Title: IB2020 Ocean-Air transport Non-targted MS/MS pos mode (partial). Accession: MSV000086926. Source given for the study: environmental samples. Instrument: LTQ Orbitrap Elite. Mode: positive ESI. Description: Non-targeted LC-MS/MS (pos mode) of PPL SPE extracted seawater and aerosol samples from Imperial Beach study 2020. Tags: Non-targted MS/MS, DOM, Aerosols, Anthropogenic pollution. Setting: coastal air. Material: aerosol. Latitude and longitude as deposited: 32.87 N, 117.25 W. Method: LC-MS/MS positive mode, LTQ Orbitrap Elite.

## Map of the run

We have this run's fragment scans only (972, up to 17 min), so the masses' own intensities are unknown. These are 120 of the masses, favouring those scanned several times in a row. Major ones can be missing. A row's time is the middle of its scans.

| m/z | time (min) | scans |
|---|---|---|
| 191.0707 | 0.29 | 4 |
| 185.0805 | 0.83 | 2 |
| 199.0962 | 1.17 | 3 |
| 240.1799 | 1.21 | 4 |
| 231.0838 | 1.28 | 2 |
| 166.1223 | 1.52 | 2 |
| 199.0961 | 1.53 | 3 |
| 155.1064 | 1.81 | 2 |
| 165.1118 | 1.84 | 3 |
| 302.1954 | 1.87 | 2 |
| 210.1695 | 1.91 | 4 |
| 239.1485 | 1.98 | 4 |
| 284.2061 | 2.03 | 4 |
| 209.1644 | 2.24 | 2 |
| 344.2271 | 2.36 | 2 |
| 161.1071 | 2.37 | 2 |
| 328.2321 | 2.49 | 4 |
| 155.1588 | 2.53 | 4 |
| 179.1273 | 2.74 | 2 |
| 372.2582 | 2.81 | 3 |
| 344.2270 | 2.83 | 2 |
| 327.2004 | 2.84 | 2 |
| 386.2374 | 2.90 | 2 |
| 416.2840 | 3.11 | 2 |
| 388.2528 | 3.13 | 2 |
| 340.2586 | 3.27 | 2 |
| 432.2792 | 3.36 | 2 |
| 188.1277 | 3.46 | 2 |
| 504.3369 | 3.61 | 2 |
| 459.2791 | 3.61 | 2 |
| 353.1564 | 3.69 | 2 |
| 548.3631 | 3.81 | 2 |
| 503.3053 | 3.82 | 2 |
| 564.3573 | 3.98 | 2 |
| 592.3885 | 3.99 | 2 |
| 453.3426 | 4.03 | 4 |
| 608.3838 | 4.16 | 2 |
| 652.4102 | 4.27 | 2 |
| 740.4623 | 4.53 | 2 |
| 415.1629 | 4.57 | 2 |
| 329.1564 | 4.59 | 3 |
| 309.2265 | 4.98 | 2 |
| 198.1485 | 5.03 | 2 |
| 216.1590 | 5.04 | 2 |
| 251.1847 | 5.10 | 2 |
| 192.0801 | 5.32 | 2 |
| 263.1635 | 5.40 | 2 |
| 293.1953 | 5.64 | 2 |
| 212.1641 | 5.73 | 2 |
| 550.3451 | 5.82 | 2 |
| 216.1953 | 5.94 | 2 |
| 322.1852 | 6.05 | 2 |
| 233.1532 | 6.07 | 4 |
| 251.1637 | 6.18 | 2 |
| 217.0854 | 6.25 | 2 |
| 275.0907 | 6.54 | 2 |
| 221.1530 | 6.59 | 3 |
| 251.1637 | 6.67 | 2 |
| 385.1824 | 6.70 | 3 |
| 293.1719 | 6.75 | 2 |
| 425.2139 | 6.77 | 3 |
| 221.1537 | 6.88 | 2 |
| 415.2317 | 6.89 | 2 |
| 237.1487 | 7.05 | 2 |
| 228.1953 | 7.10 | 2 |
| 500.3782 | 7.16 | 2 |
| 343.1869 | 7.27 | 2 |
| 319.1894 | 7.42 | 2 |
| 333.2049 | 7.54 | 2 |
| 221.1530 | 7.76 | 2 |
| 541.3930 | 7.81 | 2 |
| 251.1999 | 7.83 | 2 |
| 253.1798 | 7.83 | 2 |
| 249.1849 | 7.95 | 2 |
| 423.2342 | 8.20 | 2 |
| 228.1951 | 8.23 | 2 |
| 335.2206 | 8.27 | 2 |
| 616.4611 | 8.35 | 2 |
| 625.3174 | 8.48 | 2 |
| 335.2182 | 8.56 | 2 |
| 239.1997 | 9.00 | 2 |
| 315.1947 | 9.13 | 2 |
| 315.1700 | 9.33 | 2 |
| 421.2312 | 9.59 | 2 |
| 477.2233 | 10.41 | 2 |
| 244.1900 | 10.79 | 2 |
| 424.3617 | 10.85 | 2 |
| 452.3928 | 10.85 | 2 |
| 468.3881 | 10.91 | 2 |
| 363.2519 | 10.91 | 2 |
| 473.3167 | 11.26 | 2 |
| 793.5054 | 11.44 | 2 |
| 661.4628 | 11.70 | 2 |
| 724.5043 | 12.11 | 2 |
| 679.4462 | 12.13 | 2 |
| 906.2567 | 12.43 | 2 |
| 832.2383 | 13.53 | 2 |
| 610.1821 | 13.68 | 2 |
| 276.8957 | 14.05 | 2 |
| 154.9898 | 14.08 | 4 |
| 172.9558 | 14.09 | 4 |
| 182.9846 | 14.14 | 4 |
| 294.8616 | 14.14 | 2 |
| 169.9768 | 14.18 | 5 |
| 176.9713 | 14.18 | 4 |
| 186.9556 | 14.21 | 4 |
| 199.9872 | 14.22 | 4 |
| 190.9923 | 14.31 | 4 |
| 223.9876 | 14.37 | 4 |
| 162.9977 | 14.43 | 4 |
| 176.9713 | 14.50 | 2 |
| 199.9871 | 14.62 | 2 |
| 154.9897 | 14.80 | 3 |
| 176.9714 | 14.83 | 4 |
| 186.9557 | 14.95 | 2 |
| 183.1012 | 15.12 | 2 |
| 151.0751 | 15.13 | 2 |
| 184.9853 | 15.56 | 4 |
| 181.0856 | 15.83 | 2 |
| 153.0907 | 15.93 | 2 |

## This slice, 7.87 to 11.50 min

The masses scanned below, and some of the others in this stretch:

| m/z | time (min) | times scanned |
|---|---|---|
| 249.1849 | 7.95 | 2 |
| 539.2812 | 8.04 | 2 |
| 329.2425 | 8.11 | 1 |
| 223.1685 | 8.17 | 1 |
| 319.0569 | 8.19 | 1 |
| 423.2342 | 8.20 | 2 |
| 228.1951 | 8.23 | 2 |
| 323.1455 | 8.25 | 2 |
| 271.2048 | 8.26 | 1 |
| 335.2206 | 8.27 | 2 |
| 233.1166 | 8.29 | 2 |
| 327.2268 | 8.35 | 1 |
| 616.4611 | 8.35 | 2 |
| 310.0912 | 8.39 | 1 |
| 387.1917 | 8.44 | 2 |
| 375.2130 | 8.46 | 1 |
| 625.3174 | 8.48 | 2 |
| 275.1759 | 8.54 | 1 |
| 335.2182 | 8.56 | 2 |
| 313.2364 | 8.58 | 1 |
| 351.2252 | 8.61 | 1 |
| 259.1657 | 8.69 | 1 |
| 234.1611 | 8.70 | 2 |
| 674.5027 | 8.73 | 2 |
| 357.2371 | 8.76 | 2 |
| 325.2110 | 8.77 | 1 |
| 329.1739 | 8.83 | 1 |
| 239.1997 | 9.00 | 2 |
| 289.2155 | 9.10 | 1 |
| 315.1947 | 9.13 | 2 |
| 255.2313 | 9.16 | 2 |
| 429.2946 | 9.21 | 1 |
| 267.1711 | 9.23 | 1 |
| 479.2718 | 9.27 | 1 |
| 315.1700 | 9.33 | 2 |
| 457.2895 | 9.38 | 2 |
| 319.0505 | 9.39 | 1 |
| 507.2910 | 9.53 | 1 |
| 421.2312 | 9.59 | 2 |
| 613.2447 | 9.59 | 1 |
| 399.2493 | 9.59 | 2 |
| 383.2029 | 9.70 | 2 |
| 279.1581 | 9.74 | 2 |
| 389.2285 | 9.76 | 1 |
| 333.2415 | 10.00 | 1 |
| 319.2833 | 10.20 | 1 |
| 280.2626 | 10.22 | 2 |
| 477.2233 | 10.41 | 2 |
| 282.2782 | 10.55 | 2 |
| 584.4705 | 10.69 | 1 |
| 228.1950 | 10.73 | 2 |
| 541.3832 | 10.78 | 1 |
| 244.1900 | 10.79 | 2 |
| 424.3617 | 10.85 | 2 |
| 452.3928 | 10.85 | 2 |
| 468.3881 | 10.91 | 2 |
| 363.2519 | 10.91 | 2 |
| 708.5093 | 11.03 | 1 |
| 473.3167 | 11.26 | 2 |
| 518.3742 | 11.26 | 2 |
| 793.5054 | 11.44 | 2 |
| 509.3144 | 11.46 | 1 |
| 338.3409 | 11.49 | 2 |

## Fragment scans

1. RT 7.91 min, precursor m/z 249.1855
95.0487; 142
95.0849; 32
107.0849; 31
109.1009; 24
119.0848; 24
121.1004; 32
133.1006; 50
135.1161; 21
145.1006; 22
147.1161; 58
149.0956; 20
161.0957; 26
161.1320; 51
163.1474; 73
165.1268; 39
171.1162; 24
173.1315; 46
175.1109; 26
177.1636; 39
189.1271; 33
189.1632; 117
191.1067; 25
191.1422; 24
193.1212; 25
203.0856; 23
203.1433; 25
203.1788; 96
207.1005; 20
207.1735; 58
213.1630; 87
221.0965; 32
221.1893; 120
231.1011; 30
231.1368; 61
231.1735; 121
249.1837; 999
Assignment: C16H25O2+; most likely C16H24O2 as [M+H]+. No structure assigned.
Peaks: 95.0487 C6H7O+ (loss of C10H18O); 95.0849 C7H11+ (loss of C9H14O2); 107.0849 C8H11+ (loss of C8H14O2); 109.1009 C8H13+ (loss of C8H12O2); 119.0848 C9H11+ (loss of C7H14O2); 121.1004 C9H13+ (loss of C7H12O2); 133.1006 C10H13+ (loss of C6H12O2); 135.1161 C10H15+ (loss of C6H10O2); 145.1006 C11H13+ (loss of C5H12O2); 147.1161 C11H15+ (loss of C5H10O2); 149.0956 C10H13O+ (loss of C6H12O); 161.0957 C11H13O+ (loss of C5H12O); 161.1320 C12H17+ (loss of C4H8O2); 163.1474 C12H19+ (loss of C4H6O2); 165.1268 C11H17O+ (loss of C5H8O); 171.1162 C13H15+; 173.1315 C13H17+ (loss of C3H8O2); 175.1109 C12H15O+ (loss of C4H10O); 177.1636 C13H21+ (loss of C3H4O2); 189.1271 C13H17O+ (loss of C3H8O); 189.1632 C14H21+ (loss of C2H4O2); 191.1067 C12H15O2+ (loss of C4H10); 191.1422 C13H19O+ (loss of C3H6O); 193.1212 C12H17O2+ (loss of C4H8); 203.1433 C14H19O+ (loss of C2H6O); 203.1788 C15H23+ (loss of CH2O2); 207.1735 C14H23O+ (loss of C2H2O); 213.1630 C16H21+ (loss of 2 H2O); 221.1893 C15H25O+ (loss of CO); 231.1735 C16H23O+ (loss of H2O); 249.1837 C16H25O2+ precursor

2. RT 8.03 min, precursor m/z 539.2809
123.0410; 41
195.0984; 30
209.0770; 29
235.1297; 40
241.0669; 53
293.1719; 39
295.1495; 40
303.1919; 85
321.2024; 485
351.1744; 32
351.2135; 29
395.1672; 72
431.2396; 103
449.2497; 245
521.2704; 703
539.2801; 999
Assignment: C26H44NaO10+; most likely C26H44O10 as [M+Na]+. No structure assigned.
Peaks: 123.0410 C5H8NaO2+; 195.0984 C9H16NaO3+; 209.0770 C9H14NaO4+; 235.1297 C12H20NaO3+; 241.0669 C9H14NaO6+; 293.1719 C15H26NaO4+; 295.1495 C14H24NaO5+; 303.1919 C17H28NaO3+; 321.2024 C17H30NaO4+; 351.2135 C18H32NaO5+ (loss of C8H12O5); 395.1672 C18H28NaO8+ (loss of C8H16O2); 449.2497 C23H38NaO7+ (loss of C3H6O3); 521.2704 C26H42NaO9+ (loss of H2O); 539.2801 C26H44NaO10+ precursor

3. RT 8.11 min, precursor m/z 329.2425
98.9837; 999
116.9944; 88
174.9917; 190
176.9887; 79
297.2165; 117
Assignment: Composition C17H33N2O4+; not identified further. A better scan would help confirm this.

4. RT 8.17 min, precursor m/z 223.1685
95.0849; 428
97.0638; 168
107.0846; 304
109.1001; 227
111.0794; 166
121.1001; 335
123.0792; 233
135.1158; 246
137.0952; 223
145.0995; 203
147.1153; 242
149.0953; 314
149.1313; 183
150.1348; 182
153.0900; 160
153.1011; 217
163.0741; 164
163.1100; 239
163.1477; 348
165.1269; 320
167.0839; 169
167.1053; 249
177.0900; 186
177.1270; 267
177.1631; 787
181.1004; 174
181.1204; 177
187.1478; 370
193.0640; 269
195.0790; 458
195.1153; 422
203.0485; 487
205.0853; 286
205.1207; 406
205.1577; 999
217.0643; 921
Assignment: Precursor loses H2O to 205.1577, 2 H2O to 187.1478, CH2O2 to 177.1631, C2H4O2 to 163.1477. By mass alone: 165.1269 C11H17O+, 163.1477 C12H19+, 149.1313 C11H17+, 149.0953 C10H13O+, 135.1158 C10H15+, 121.1001 C9H13+, 107.0846 C8H11+, 95.0849 C7H11+.

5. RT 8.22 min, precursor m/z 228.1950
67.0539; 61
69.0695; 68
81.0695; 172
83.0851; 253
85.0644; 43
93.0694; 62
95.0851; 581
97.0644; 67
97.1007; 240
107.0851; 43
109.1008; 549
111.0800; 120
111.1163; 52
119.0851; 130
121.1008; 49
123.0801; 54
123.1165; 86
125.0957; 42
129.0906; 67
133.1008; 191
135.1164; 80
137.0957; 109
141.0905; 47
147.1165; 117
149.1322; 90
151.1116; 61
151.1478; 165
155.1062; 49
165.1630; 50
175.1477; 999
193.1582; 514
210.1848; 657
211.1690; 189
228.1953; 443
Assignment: Composition C13H26NO2+; not identified further. Likely class: Fatty Acyls.
Peaks: 67.0539 C5H7+ (loss of C8H19NO2); 69.0695 C5H9+ (loss of C8H17NO2); 81.0695 C6H9+ (loss of C7H17NO2); 83.0851 C6H11+ (loss of C7H15NO2); 85.0644 C5H9O+ (loss of C8H17NO); 93.0694 C7H9+; 95.0851 C7H11+ (loss of C6H15NO2); 97.0644 C6H9O+ (loss of C7H17NO); 97.1007 C7H13+ (loss of C6H13NO2); 107.0851 C8H11+; 109.1008 C8H13+ (loss of C5H13NO2); 111.0800 C7H11O+ (loss of C6H15NO); 111.1163 C8H15+ (loss of C5H11NO2); 119.0851 C9H11+; 121.1008 C9H13+; 123.0801 C8H11O+; 123.1165 C9H15+ (loss of C4H11NO2); 125.0957 C8H13O+ (loss of C5H13NO); 129.0906 C7H13O2+ (loss of C6H13N); 133.1008 C10H13+; 135.1164 C10H15+; 141.0905 C8H13O2+ (loss of C5H13N); 147.1165 C11H15+; 149.1322 C11H17+; 151.1116 C10H15O+; 151.1478 C11H19+ (loss of C2H7NO2); 155.1062 C9H15O2+ (loss of C4H11N); 165.1630 C12H21+ (loss of CH5NO2); 175.1477 C13H19+ (loss of 2 H2O + NH3); 193.1582 C13H21O+ (loss of H2O + NH3); 210.1848 C13H24NO+ (loss of H2O); 211.1690 C13H23O2+ (loss of NH3); 228.1953 C13H26NO2+ precursor

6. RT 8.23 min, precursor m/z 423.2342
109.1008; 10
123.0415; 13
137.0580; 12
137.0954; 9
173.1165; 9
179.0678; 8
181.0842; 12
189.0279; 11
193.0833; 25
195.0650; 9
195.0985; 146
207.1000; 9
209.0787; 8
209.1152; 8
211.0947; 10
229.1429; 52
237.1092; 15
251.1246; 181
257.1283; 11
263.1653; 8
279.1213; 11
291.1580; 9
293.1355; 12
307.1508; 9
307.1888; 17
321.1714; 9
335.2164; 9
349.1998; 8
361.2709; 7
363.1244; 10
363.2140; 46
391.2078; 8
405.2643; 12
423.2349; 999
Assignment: C21H36NaO7+; most likely C21H36O7 as [M+Na]+. No structure assigned.
Peaks: 109.1008 C8H13+; 123.0415 C5H8NaO2+; 137.0954 C9H13O+; 173.1165 C9H17O3+; 179.0678 C8H12NaO3+; 193.0833 C9H14NaO3+; 195.0650 C10H11O4+; 195.0985 C9H16NaO3+; 207.1000 C12H15O3+; 211.0947 C11H15O4+; 229.1429 C12H21O4+ (loss of C9H15NaO3); 237.1092 C11H18NaO4+ (loss of C10H18O3); 251.1246 C12H20NaO4+ (loss of C9H16O3); 293.1355 C14H22NaO5+ (loss of C7H14O2); 307.1508 C15H24NaO5+ (loss of C6H12O2); 307.1888 C18H27O4+; 349.1998 C20H29O5+; 363.2140 C19H32NaO5+ (loss of C2H4O2); 391.2078 C20H32NaO6+ (loss of CH4O); 423.2349 C21H36NaO7+ precursor

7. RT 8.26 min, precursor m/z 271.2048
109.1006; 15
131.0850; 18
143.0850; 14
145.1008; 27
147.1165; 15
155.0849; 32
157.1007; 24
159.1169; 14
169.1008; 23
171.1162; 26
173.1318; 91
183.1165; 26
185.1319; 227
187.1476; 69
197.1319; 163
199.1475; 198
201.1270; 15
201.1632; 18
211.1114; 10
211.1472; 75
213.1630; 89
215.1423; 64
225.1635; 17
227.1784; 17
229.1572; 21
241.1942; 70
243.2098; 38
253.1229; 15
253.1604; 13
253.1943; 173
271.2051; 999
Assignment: Composition C19H27O+; not identified further.
Peaks: 109.1006 C8H13+ (loss of C11H14O); 131.0850 C10H11+ (loss of C9H16O); 143.0850 C11H11+ (loss of C8H16O); 145.1008 C11H13+ (loss of C8H14O); 147.1165 C11H15+ (loss of C8H12O); 155.0849 C12H11+ (loss of C7H16O); 157.1007 C12H13+ (loss of C7H14O); 159.1169 C12H15+ (loss of C7H12O); 169.1008 C13H13+ (loss of C6H14O); 171.1162 C13H15+ (loss of C6H12O); 173.1318 C13H17+ (loss of C6H10O); 183.1165 C14H15+ (loss of C5H12O); 185.1319 C14H17+ (loss of C5H10O); 187.1476 C14H19+ (loss of C5H8O); 197.1319 C15H17+ (loss of C4H10O); 199.1475 C15H19+ (loss of C4H8O); 201.1270 C14H17O+ (loss of C5H10); 201.1632 C15H21+ (loss of C4H6O); 211.1472 C16H19+ (loss of C3H8O); 213.1630 C16H21+ (loss of C3H6O); 215.1423 C15H19O+ (loss of C4H8); 225.1635 C17H21+ (loss of C2H6O); 227.1784 C17H23+ (loss of C2H4O); 229.1572 C16H21O+ (loss of C3H6); 241.1942 C18H25+ (loss of CH2O); 243.2098 C18H27+ (loss of CO); 253.1943 C19H25+ (loss of H2O); 271.2051 C19H27O+ precursor

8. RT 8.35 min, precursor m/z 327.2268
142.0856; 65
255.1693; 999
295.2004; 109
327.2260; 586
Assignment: C17H31N2O4+; most likely C17H30N2O4 as [M+H]+. No structure assigned.
Peaks: 142.0856 C7H12NO2+ (loss of C10H19NO2); 255.1693 C13H23N2O3+ (loss of C4H8O); 295.2004 C16H27N2O3+ (loss of CH4O); 327.2260 C17H31N2O4+ precursor

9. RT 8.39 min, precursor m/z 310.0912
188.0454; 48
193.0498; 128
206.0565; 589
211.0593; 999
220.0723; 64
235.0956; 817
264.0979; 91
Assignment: Formula C14H15NO7 ([M+H]+), rings plus double bonds: 8. No structure assigned.
Peaks: 193.0498 C10H9O4+ (loss of C4H7NO3); 206.0565 C11H10O4+•; 211.0593 C10H11O5+ (loss of C4H5NO2); 235.0956 C13H15O4+ (loss of CHNO3)

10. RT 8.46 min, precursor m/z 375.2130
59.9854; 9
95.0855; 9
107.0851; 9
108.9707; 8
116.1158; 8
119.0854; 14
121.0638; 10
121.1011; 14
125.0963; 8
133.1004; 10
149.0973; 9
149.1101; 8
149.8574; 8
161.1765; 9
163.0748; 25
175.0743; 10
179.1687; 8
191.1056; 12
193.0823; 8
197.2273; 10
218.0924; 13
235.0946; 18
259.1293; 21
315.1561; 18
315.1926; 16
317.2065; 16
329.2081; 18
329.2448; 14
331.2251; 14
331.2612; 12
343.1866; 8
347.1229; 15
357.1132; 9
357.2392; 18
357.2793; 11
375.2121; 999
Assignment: Composition C20H32NaO5+; not identified further.
Peaks: 95.0855 C7H11+; 107.0851 C8H11+; 119.0854 C9H11+; 121.0638 C8H9O+; 121.1011 C9H13+; 125.0963 C8H13O+; 133.1004 C10H13+; 163.0748 C10H11O2+; 175.0743 C11H11O2+; 191.1056 C12H15O2+ (loss of C8H17NaO3); 193.0823 C9H14NaO3+ (loss of C11H18O2); 259.1293 C14H20NaO3+ (loss of C6H12O2); 315.1561 C17H24NaO4+ (loss of C3H8O); 315.1926 C18H28NaO3+ (loss of C2H4O2); 317.2065 C18H30NaO3+ (loss of C2H2O2); 329.2081 C19H30NaO3+ (loss of CH2O2); 343.1866 C19H28NaO4+ (loss of CH4O); 375.2121 C20H32NaO5+ precursor

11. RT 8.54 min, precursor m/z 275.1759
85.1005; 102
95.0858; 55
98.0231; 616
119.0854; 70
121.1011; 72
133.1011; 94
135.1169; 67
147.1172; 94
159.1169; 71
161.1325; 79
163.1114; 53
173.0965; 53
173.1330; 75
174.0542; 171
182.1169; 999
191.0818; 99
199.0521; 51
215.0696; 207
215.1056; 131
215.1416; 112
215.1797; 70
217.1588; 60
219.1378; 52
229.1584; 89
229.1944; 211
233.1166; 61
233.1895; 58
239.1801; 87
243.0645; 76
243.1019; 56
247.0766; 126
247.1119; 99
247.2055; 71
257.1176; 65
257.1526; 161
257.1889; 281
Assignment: C16H23N2O2+; most likely C16H22N2O2 as [M+H]+. No structure assigned. A better scan would help confirm this.
Peaks: 85.1005 C6H13+ (loss of C10H10N2O2); 95.0858 C7H11+ (loss of C9H12N2O2); 98.0231 C4H4NO2+ (loss of C12H19N); 119.0854 C9H11+ (loss of C7H12N2O2); 121.1011 C9H13+ (loss of C7H10N2O2); 133.1011 C10H13+ (loss of C6H10N2O2); 135.1169 C10H15+ (loss of C6H8N2O2); 147.1172 C11H15+ (loss of C5H8N2O2); 159.1169 C12H15+ (loss of C4H8N2O2); 161.1325 C12H17+ (loss of C4H6N2O2); 163.1114 C11H15O+ (loss of C5H8N2O); 174.0542 C10H8NO2+ (loss of C6H15N); 182.1169 C10H16NO2+ (loss of C6H7N); 215.1056 C14H15O2+ (loss of C2H8N2); 215.1416 C15H19O+ (loss of CH4N2O); 217.1588 C15H21O+ (loss of CH2N2O); 219.1378 C14H19O2+ (loss of C2H4N2)

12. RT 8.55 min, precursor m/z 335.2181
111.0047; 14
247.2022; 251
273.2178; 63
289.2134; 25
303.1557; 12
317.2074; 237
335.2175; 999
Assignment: C18H32NaO4+; most likely C18H32O4 as [M+Na]+. No structure assigned.
Peaks: 111.0047 C3H4NaO3+; 247.2022 C15H28NaO+ (loss of C3H4O3); 273.2178 C17H30NaO+ (loss of CH2O3); 289.2134 C17H30NaO2+ (loss of CH2O2); 317.2074 C18H30NaO3+ (loss of H2O); 335.2175 C18H32NaO4+ precursor

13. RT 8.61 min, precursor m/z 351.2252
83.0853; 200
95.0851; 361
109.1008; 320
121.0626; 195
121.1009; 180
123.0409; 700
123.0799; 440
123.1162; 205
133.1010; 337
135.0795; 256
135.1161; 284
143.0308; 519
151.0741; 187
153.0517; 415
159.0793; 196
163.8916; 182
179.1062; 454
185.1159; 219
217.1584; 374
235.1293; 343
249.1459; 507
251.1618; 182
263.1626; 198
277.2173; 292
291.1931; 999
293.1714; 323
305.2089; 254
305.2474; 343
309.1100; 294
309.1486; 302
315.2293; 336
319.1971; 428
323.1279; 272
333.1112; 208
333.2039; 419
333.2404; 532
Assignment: Tentative composition C17H32N2NaO4+. Another ion of the same compound would help confirm this.
Peaks: 83.0853 C6H11+; 95.0851 C7H11+; 109.1008 C8H13+; 121.0626 C6H10NaO+; 121.1009 C9H13+; 123.0409 C5H8NaO2+; 123.0799 C8H11O+; 123.1162 C9H15+; 133.1010 C10H13+; 135.0795 C9H11O+; 135.1161 C10H15+; 143.0308 C4H8NaO4+; 151.0741 C9H11O2+; 153.0517 C6H10NaO3+ (loss of C11H22N2O); 159.0793 C11H11O+; 179.1062 C11H15O2+; 185.1159 C10H17O3+ (loss of C7H15N2NaO); 217.1584 C15H21O+; 235.1293 C12H20NaO3+ (loss of C5H12N2O); 249.1459 C13H22NaO3+ (loss of C4H10N2O); 251.1618 C13H24NaO3+ (loss of C4H8N2O); 263.1626 C16H23O3+; 291.1931 C16H28NaO3+ (loss of CH4N2O); 293.1714 C15H26NaO4+ (loss of C2H6N2); 319.1971 C16H28N2NaO3+ (loss of CH4O)

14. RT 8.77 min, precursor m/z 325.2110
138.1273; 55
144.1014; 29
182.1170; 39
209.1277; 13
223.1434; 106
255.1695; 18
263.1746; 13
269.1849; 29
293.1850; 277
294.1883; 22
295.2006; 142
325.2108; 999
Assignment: Composition C17H29N2O4+; not identified further.
Peaks: 138.1273 C9H16N+ (loss of C8H13NO4); 144.1014 C7H14NO2+ (loss of C10H15NO2); 182.1170 C10H16NO2+ (loss of C7H13NO2); 209.1277 C11H17N2O2+ (loss of C6H12O2); 223.1434 C12H19N2O2+ (loss of C5H10O2); 255.1695 C13H23N2O3+ (loss of C4H6O); 263.1746 C15H23N2O2+ (loss of C2H6O2); 269.1849 C14H25N2O3+ (loss of C3H4O); 293.1850 C16H25N2O3+ (loss of CH4O); 295.2006 C16H27N2O3+ (loss of CH2O); 325.2108 C17H29N2O4+ precursor

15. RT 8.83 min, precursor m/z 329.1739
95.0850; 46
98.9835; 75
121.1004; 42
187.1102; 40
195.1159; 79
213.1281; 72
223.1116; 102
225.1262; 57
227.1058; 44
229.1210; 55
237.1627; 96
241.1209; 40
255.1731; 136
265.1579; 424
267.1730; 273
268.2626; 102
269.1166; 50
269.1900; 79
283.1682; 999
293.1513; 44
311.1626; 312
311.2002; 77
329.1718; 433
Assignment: Composition C20H25O4+; not identified further.
Peaks: 95.0850 C7H11+; 121.1004 C9H13+; 187.1102 C13H15O+ (loss of C7H10O3); 195.1159 C15H15+ (loss of C5H10O4); 223.1116 C16H15O+ (loss of C4H10O3); 225.1262 C16H17O+ (loss of C4H8O3); 227.1058 C15H15O2+ (loss of C5H10O2); 229.1210 C15H17O2+ (loss of C5H8O2); 237.1627 C18H21+ (loss of C2H4O4); 241.1209 C16H17O2+ (loss of C4H8O2); 255.1731 C18H23O+ (loss of C2H2O3); 265.1579 C19H21O+ (loss of CH2O2 + H2O); 267.1730 C19H23O+ (loss of CH2O3); 269.1166 C17H17O3+ (loss of C3H8O); 283.1682 C19H23O2+ (loss of CH2O2); 311.1626 C20H23O3+ (loss of H2O); 329.1718 C20H25O4+ precursor

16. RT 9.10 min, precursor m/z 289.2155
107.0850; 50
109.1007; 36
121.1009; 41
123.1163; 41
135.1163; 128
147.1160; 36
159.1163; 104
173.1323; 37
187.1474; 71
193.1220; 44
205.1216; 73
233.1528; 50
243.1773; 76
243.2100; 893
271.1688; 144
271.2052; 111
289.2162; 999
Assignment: Composition C19H29O2+; not identified further.
Peaks: 107.0850 C8H11+ (loss of C11H18O2); 109.1007 C8H13+ (loss of C11H16O2); 121.1009 C9H13+ (loss of C10H16O2); 123.1163 C9H15+ (loss of C10H14O2); 135.1163 C10H15+ (loss of C9H14O2); 147.1160 C11H15+ (loss of C8H14O2); 159.1163 C12H15+ (loss of C7H14O2); 173.1323 C13H17+ (loss of C6H12O2); 187.1474 C14H19+ (loss of C5H10O2); 193.1220 C12H17O2+ (loss of C7H12); 205.1216 C13H17O2+ (loss of C6H12); 233.1528 C15H21O2+ (loss of C4H8); 243.2100 C18H27+ (loss of CH2O2); 271.2052 C19H27O+ (loss of H2O); 289.2162 C19H29O2+ precursor

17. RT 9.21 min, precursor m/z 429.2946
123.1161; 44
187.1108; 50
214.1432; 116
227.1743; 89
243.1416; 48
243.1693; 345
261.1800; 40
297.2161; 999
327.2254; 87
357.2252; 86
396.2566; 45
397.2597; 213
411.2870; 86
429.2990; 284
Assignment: Candidate ion formulas, none certain: C22H41N2O6+, score 0.87. If right, neutral C22H40N2O6, [M+H]+. Assuming C22H41N2O6+: fragments: 357.2252 C19H33O6+, 327.2254 C17H31N2O4+, 297.2161 C16H29N2O3+, 261.1800 C12H25N2O4+, 243.1693 C12H23N2O3+, 227.1743 C12H23N2O2+, 214.1432 C11H20NO3+, 187.1108 C13H15O+, 123.1161 C9H15+.

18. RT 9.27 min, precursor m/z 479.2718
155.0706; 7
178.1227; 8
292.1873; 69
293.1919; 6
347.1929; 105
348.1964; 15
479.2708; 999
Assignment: C23H40N2NaO7+; most likely C23H40N2O7 as [M+Na]+. No structure assigned.
Peaks: 155.0706 C8H11O3+; 178.1227 C11H16NO+; 292.1873 C15H27NNaO3+ (loss of C8H13NO4); 347.1929 C17H28N2NaO4+ (loss of C6H12O3); 479.2708 C23H40N2NaO7+ precursor

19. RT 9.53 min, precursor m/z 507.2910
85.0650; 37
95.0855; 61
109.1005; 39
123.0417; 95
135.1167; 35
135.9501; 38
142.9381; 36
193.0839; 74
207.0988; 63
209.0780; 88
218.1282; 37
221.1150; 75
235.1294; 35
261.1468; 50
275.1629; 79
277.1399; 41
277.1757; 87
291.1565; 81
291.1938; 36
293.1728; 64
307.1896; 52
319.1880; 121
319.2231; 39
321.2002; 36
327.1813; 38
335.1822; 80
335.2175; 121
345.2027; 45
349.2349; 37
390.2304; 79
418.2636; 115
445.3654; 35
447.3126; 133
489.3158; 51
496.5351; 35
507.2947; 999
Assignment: By mass alone: 135.1167 C10H15+, 109.1005 C8H13+, 95.0855 C7H11+, 85.0650 C5H9O+.

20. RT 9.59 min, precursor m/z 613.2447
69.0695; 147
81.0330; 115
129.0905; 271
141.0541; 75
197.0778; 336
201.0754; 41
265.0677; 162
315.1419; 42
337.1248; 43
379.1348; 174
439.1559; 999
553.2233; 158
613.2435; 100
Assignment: Precursor loses C2H4O2 to 553.2233. By mass alone: 141.0541 C7H9O3+, 129.0905 C7H13O2+, 81.0330 C5H5O+, 69.0695 C5H9+. Candidate ion formulas, none certain: C27H42NaO14+, score 0.23.

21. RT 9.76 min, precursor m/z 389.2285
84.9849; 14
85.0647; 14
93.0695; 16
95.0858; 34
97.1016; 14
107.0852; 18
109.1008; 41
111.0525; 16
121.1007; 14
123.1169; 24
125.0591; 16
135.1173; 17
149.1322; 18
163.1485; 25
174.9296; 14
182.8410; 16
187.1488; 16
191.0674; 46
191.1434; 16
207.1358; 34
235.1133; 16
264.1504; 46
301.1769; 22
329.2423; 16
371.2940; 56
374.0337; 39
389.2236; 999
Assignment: By mass alone: 149.1322 C11H17+, 125.0591 C7H9O2+, 123.1169 C9H15+, 121.1007 C9H13+, 109.1008 C8H13+, 107.0852 C8H11+, 95.0858 C7H11+, 93.0695 C7H9+, 85.0647 C5H9O+.

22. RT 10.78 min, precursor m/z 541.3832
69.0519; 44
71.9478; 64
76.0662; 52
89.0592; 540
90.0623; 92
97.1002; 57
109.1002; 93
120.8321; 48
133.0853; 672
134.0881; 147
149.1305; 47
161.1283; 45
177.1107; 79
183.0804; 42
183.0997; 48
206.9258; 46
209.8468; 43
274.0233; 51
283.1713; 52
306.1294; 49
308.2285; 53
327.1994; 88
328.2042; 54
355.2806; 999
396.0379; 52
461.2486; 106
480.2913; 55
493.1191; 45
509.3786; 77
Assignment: By mass alone: 133.0853 C6H13O3+, 109.1002 C8H13+, 97.1002 C7H13+, 89.0592 C4H9O2+. Often a marker: 133.0853 (polyethylene glycol unit), 89.0592 (polyethylene glycol unit); isomers are possible.

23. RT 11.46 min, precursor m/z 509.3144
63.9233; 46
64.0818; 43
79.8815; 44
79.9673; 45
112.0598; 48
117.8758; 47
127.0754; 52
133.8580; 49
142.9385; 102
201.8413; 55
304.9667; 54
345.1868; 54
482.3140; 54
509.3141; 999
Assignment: Composition C30H47NaO3P+; not identified further. Another ion of the same compound would help confirm this.

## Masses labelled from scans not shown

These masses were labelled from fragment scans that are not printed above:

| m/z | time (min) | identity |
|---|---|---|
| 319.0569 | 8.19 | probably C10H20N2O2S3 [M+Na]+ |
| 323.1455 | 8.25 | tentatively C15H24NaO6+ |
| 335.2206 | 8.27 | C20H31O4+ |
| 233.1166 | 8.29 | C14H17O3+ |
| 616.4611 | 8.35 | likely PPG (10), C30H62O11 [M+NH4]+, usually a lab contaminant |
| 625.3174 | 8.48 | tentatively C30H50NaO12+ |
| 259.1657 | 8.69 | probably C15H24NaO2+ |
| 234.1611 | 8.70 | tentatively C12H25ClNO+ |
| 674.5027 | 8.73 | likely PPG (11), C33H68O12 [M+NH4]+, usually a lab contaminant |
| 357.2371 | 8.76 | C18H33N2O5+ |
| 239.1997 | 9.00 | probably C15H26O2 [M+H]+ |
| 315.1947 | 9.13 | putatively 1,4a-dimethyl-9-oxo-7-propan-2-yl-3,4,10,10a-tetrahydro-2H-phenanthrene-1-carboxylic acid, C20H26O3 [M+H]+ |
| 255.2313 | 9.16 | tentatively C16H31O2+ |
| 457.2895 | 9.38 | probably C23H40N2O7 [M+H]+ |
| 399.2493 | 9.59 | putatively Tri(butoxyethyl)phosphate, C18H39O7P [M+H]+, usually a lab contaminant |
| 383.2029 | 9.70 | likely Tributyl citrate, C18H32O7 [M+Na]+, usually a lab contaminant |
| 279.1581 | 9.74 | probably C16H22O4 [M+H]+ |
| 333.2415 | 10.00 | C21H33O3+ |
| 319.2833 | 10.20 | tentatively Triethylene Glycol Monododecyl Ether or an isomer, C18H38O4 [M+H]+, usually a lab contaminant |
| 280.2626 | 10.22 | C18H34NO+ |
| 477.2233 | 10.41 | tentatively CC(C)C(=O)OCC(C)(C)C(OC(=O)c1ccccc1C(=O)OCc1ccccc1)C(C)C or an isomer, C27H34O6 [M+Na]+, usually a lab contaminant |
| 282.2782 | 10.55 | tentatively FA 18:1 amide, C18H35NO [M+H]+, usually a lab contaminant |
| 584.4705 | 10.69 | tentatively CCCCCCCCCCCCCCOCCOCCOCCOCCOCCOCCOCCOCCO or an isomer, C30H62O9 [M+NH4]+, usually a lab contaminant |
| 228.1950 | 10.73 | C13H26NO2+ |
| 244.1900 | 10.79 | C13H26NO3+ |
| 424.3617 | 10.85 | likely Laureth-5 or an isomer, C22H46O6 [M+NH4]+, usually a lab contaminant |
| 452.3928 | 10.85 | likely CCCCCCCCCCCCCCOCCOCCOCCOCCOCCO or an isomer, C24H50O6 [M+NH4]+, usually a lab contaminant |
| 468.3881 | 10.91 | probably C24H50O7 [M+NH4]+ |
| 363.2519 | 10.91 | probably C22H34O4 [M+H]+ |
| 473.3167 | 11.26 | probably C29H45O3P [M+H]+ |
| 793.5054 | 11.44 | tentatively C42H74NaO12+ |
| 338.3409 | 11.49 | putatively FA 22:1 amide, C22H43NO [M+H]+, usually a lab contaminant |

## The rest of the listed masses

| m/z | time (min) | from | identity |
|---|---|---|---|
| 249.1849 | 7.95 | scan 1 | probably C16H24O2 [M+H]+ |
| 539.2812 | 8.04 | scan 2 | probably C26H44O10 [M+Na]+ |
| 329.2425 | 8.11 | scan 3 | probably C17H33N2O4+ |
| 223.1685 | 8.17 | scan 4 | unlabelled |
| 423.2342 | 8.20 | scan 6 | probably C21H36O7 [M+Na]+ |
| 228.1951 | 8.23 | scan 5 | C13H26NO2+ |
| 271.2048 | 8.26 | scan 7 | C19H27O+ |
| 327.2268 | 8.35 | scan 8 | probably C17H30N2O4 [M+H]+ |
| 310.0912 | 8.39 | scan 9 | probably C14H15NO7 [M+H]+ |
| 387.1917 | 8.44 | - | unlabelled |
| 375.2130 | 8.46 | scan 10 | C20H32NaO5+ |
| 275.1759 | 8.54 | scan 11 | probably C16H22N2O2 [M+H]+ |
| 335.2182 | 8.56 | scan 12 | probably C18H32O4 [M+Na]+ |
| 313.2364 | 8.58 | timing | probably [M+H]+ of the molecule that gives 335.2182 (C18H32O4) |
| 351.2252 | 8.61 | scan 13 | tentatively C17H32N2NaO4+ |
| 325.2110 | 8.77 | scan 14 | C17H29N2O4+ |
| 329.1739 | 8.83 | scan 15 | C20H25O4+ |
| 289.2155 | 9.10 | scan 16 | C19H29O2+ |
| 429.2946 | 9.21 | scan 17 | unlabelled |
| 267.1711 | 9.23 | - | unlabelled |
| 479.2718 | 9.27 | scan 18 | probably C23H40N2O7 [M+Na]+ |
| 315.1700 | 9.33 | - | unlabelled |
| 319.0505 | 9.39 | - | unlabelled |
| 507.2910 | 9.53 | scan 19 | unlabelled |
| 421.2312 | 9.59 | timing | probably [M+Na]+ of the molecule that gives 399.2493 (putatively Tri(butoxyethyl)phosphate), usually a lab contaminant |
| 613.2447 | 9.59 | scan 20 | unlabelled |
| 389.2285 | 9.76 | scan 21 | unlabelled |
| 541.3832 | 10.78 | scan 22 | unlabelled |
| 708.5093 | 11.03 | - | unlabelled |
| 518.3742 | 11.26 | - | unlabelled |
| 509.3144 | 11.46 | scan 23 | probably C30H47NaO3P+ |

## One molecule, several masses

- At 8.56 min, 2 masses probably come from one molecule, C18H32O4: 335.2182 [M+Na]+ and 313.2364 [M+H]+.
- At 9.59 min, 2 masses probably come from one molecule, putatively Tri(butoxyethyl)phosphate (C18H39O7P), usually a lab contaminant: 399.2493 [M+H]+ and 421.2312 [M+Na]+.